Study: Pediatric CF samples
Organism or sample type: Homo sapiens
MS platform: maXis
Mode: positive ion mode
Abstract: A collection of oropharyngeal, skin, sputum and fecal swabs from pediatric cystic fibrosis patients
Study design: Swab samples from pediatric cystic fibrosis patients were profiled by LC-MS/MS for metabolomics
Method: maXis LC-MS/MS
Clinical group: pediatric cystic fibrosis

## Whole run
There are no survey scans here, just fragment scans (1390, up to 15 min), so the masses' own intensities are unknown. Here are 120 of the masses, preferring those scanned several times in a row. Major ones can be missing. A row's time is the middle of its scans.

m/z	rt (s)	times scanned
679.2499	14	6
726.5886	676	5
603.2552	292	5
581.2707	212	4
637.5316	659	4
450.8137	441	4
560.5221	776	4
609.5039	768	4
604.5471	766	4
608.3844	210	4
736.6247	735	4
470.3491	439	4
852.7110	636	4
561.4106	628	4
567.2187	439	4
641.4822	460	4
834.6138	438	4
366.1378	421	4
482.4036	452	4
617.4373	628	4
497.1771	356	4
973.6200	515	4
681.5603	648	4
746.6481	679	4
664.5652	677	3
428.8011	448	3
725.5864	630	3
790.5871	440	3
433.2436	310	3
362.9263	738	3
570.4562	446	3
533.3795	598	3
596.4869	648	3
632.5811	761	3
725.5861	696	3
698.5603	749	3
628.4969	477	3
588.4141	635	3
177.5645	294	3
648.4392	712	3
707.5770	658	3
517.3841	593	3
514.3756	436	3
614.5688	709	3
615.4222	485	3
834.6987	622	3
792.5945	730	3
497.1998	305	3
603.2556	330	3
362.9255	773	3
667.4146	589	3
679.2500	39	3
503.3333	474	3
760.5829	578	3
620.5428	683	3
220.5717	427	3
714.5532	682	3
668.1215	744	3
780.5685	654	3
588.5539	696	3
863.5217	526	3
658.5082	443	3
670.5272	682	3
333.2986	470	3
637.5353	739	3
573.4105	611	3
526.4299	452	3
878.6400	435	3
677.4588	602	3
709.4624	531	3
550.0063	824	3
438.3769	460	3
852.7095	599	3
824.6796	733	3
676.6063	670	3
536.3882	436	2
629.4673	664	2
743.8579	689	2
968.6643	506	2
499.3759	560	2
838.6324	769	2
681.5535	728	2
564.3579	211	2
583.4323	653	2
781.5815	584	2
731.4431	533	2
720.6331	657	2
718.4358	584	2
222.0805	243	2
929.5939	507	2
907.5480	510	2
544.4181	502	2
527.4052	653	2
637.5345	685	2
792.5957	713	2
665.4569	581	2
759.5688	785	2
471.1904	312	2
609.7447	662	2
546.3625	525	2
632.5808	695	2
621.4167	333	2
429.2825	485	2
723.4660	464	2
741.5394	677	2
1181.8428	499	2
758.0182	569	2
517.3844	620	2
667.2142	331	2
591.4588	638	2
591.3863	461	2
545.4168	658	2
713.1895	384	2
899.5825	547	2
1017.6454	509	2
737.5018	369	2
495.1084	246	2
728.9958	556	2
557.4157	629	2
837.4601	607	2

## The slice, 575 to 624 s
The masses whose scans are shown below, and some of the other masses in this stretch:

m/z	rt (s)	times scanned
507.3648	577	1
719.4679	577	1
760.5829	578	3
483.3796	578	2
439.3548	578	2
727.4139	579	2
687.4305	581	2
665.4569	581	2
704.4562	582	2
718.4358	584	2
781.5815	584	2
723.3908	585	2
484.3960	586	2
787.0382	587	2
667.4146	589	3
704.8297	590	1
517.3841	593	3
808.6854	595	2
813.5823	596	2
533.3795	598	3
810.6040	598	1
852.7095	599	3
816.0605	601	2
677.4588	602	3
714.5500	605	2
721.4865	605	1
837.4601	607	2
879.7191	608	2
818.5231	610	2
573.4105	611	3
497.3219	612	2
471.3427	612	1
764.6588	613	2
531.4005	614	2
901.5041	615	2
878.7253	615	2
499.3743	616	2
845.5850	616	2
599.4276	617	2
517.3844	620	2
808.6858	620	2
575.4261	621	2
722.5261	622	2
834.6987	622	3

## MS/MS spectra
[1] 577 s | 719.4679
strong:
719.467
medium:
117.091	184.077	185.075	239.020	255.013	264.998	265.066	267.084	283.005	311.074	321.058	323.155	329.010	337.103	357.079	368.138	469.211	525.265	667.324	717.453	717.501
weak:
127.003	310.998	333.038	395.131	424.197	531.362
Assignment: Low-mass fragments fit 127.003 C5H3O4+, 117.091 C6H13O2+.

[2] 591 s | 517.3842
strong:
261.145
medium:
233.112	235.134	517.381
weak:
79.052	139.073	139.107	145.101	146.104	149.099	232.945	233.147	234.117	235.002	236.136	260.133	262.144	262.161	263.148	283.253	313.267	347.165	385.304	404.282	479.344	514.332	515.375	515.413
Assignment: Likely formula C30H54O5 ([M+Na]+, ion C30H54NaO5+). A better scan would help confirm this.
Peak assignments:
  261.145: C14H22NaO3+
  145.101: C11H13+
  139.073: C6H12NaO2+

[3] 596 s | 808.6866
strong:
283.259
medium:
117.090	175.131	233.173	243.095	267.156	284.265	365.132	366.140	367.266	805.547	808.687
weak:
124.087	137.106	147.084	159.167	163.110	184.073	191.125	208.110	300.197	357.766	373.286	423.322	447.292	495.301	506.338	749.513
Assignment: Tentative composition C45H94NO10+. A better scan would help confirm this. Much of the strong signal is not assigned to this ion.

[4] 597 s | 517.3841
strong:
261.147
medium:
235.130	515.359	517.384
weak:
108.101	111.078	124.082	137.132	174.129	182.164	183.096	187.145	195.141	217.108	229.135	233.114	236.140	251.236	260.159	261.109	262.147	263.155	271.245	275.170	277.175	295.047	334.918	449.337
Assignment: Likely formula C30H54O5 ([M+Na]+, ion C30H54NaO5+). A better scan would help confirm this.
Peak assignments:
  517.384: precursor
  261.147: C16H21O3+
  261.109: C13H18NaO4+
  235.130: C12H20NaO3+
  233.114: C12H18NaO3+
  217.108: C10H17O5+
  137.132: C10H17+
  111.078: C5H12NaO+

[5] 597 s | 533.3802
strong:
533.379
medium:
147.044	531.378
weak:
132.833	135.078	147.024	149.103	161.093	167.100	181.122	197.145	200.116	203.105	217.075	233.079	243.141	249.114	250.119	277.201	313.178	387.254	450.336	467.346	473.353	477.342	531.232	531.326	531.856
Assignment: Tentative composition C30H54NaO6+. This ion alone may not settle the call.

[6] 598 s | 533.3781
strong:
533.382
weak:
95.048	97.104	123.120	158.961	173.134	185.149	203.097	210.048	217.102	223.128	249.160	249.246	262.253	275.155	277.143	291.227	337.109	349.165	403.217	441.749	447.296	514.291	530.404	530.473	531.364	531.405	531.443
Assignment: Tentative composition C30H54NaO6+. This ion alone may not settle the call.

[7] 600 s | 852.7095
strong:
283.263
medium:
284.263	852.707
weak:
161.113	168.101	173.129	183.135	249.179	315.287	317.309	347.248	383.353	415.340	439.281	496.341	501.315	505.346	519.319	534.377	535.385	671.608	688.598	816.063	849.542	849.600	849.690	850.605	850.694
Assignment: Tentative composition C54H94NO6+.
Peak assignments:
  852.707: precursor
  671.608: C48H79O+
  534.377: C31H52NO6+
  496.341: C31H46NO4+
  439.281: C28H39O4+
  415.340: C24H47O5+
  315.287: C19H39O3+
  283.263: C18H35O2+
  168.101: C9H14NO2+

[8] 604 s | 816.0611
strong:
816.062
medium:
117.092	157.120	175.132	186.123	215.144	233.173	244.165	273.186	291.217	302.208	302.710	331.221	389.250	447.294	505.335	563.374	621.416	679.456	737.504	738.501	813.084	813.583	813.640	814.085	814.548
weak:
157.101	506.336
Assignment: Low-mass fragments fit 157.101 C12H13+.

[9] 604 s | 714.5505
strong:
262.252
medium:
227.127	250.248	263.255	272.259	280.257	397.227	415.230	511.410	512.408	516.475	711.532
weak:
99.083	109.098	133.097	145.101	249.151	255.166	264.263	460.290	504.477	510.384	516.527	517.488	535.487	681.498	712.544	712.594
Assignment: Probably HexCer 34:2;O3, C40H75NO9, as [M+H]+.
Peak assignments:
  535.487: C38H63O+
  516.475: C34H62NO2+
  504.477: C33H62NO2+
  460.290: C23H42NO8+
  415.230: C21H35O8+
  262.252: C18H32N+
  227.127: C12H19O4+
  145.101: C11H13+

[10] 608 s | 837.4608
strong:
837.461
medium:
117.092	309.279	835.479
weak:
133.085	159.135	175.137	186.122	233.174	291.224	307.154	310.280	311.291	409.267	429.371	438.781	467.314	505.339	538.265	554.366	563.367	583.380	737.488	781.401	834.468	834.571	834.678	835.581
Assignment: Precursor loses C4H8 to 781.401.

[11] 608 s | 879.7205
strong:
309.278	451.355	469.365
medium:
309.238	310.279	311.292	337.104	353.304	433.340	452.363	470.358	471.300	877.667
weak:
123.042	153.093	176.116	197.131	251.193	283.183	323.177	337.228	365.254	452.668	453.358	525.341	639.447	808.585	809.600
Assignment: Tentative composition C58H96NaO4+. A better scan would help confirm this.
Peak assignments:
  353.304: C22H41O3+
  311.292: C20H39O2+
  309.278: C20H37O2+
  309.238: C17H34NaO3+
  197.131: C15H17+
  123.042: C5H8NaO2+

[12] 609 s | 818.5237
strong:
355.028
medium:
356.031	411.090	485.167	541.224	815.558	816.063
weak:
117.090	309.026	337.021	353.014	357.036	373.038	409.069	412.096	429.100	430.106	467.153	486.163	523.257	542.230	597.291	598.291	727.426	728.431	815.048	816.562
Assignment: Tentative composition C42H76NO14+. This ion alone may not settle the call.
Peak assignments:
  429.100: C18H21O12+
  411.090: C18H19O11+
  373.038: C14H13O12+
  355.028: C14H11O11+
  353.014: C14H9O11+

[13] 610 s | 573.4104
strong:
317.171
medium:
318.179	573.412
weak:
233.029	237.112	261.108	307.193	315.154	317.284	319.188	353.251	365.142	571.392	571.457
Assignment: Likely formula C33H58O6 ([M+Na]+, ion C33H58NaO6+).
Peak assignments:
  573.412: precursor
  318.179: C17H27NaO4+•
  317.171: C17H26NaO4+

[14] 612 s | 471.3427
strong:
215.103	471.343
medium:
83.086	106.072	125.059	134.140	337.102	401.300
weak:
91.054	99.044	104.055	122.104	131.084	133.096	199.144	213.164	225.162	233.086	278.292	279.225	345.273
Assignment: Tentative composition C28H48NaO4+.
Peak assignments:
  471.343: precursor
  401.300: C24H42NaO3+ (C4H6O lost)
  225.162: C17H21+
  215.103: C12H16NaO2+
  213.164: C16H21+
  125.059: C7H9O2+
  99.044: C5H7O2+
  91.054: C7H7+

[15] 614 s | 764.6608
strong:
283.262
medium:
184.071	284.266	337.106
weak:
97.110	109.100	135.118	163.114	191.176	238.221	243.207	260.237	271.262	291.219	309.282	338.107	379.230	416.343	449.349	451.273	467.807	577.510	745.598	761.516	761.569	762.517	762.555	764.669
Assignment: Tentative composition C43H90NO9+. A better scan would help confirm this.
Peak assignments:
  283.262: C18H35O2+
  271.262: C17H35O2+
  260.237: C18H30N+
Structure candidates for C43H86O9 [M+NH4]+, most likely first:
  CCCCCCCCCCCCCCCC(=O)OCCOCCOCCOCCOCCOCCOCCOCCCCCCCCCCCCC, p=34%
  other, p=66%

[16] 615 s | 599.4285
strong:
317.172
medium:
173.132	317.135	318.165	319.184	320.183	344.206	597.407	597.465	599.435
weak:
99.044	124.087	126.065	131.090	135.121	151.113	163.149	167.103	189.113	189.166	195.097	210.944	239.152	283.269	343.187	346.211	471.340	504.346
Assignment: Tentative composition C35H60NaO6+. A better scan would help confirm this.
Peak assignments:
  343.187: C19H28NaO4+
  317.172: C17H26NaO4+
  317.135: C16H22NaO5+
  189.113: C9H17O4+
  173.132: C13H17+
  167.103: C8H16NaO2+
  99.044: C5H7O2+

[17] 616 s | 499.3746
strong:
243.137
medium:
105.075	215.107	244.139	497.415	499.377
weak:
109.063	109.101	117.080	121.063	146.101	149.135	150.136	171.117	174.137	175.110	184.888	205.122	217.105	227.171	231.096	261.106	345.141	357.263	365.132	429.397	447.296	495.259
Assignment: Tentative composition C30H52NaO4+. A better scan would help confirm this.
Peak assignments:
  499.377: precursor
  243.137: C16H19O2+
  205.122: C13H17O2+
  175.110: C12H15O+
  109.101: C8H13+

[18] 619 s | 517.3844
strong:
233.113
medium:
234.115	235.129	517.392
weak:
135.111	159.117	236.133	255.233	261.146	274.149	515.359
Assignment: Tentative composition C30H54NaO5+. This ion alone may not settle the call.
Peak assignments:
  261.146: C14H22NaO3+
  235.129: C12H20NaO3+
  233.113: C12H18NaO3+

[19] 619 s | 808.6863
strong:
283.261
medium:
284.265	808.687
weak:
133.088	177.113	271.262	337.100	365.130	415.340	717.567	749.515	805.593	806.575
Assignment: Tentative composition C45H94NO10+.
Peak assignments:
  808.687: precursor
  283.261: C18H35O2+
Structure candidates for C45H90O10 [M+NH4]+, most likely first:
  CCCCCCCCCCCCCCCC(=O)OCCOCCOCCOCCOCCOCCOCCOCCOCCCCCCCCCCCCC, p=48%
  other, p=52%

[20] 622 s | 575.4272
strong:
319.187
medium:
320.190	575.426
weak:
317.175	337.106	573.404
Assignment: Tentative composition C33H60NaO6+.
Peak assignments:
  575.426: precursor
  319.187: C17H28NaO4+

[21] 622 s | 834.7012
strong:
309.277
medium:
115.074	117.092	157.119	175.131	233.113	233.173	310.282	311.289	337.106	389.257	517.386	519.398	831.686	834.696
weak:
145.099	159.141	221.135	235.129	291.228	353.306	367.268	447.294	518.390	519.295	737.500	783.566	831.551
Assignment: No annotation.

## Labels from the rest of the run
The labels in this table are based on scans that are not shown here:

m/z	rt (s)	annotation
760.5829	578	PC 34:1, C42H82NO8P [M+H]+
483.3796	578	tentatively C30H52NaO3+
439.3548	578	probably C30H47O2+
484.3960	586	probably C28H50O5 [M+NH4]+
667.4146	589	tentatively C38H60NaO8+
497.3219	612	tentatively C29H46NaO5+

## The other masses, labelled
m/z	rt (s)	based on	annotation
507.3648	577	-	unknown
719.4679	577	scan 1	unknown
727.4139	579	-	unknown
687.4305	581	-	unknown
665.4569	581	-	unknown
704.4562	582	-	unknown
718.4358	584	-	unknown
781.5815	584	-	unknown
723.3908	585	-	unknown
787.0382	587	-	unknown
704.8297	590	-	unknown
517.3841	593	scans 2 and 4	probably C30H54O5 [M+Na]+
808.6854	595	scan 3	tentatively C45H94NO10+ (the spectrum may be mixed), in a PEG-type series, so probably a contaminant
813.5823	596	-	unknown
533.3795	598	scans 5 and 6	tentatively C30H54NaO6+
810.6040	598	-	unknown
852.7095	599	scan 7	tentatively C54H94NO6+, in a PEG-type series, so probably a contaminant
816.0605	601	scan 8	unknown
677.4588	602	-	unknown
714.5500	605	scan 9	likely HexCer 34:2;O3, C40H75NO9 [M+H]+
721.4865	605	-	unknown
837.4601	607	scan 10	unknown
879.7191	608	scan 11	tentatively C58H96NaO4+
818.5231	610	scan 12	tentatively C42H76NO14+
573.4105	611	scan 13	probably C33H58O6 [M+Na]+
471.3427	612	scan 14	tentatively C28H48NaO4+
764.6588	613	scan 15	tentatively C43H90NO9+, in a PEG-type series, so probably a contaminant
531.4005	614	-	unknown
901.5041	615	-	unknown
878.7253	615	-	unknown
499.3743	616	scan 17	tentatively C30H52NaO4+
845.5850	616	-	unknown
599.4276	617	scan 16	tentatively C35H60NaO6+
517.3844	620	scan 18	tentatively C30H54NaO5+
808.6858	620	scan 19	tentatively C45H94NO10+, in a PEG-type series, so probably a contaminant
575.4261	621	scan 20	tentatively C33H60NaO6+
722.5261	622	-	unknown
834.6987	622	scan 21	unknown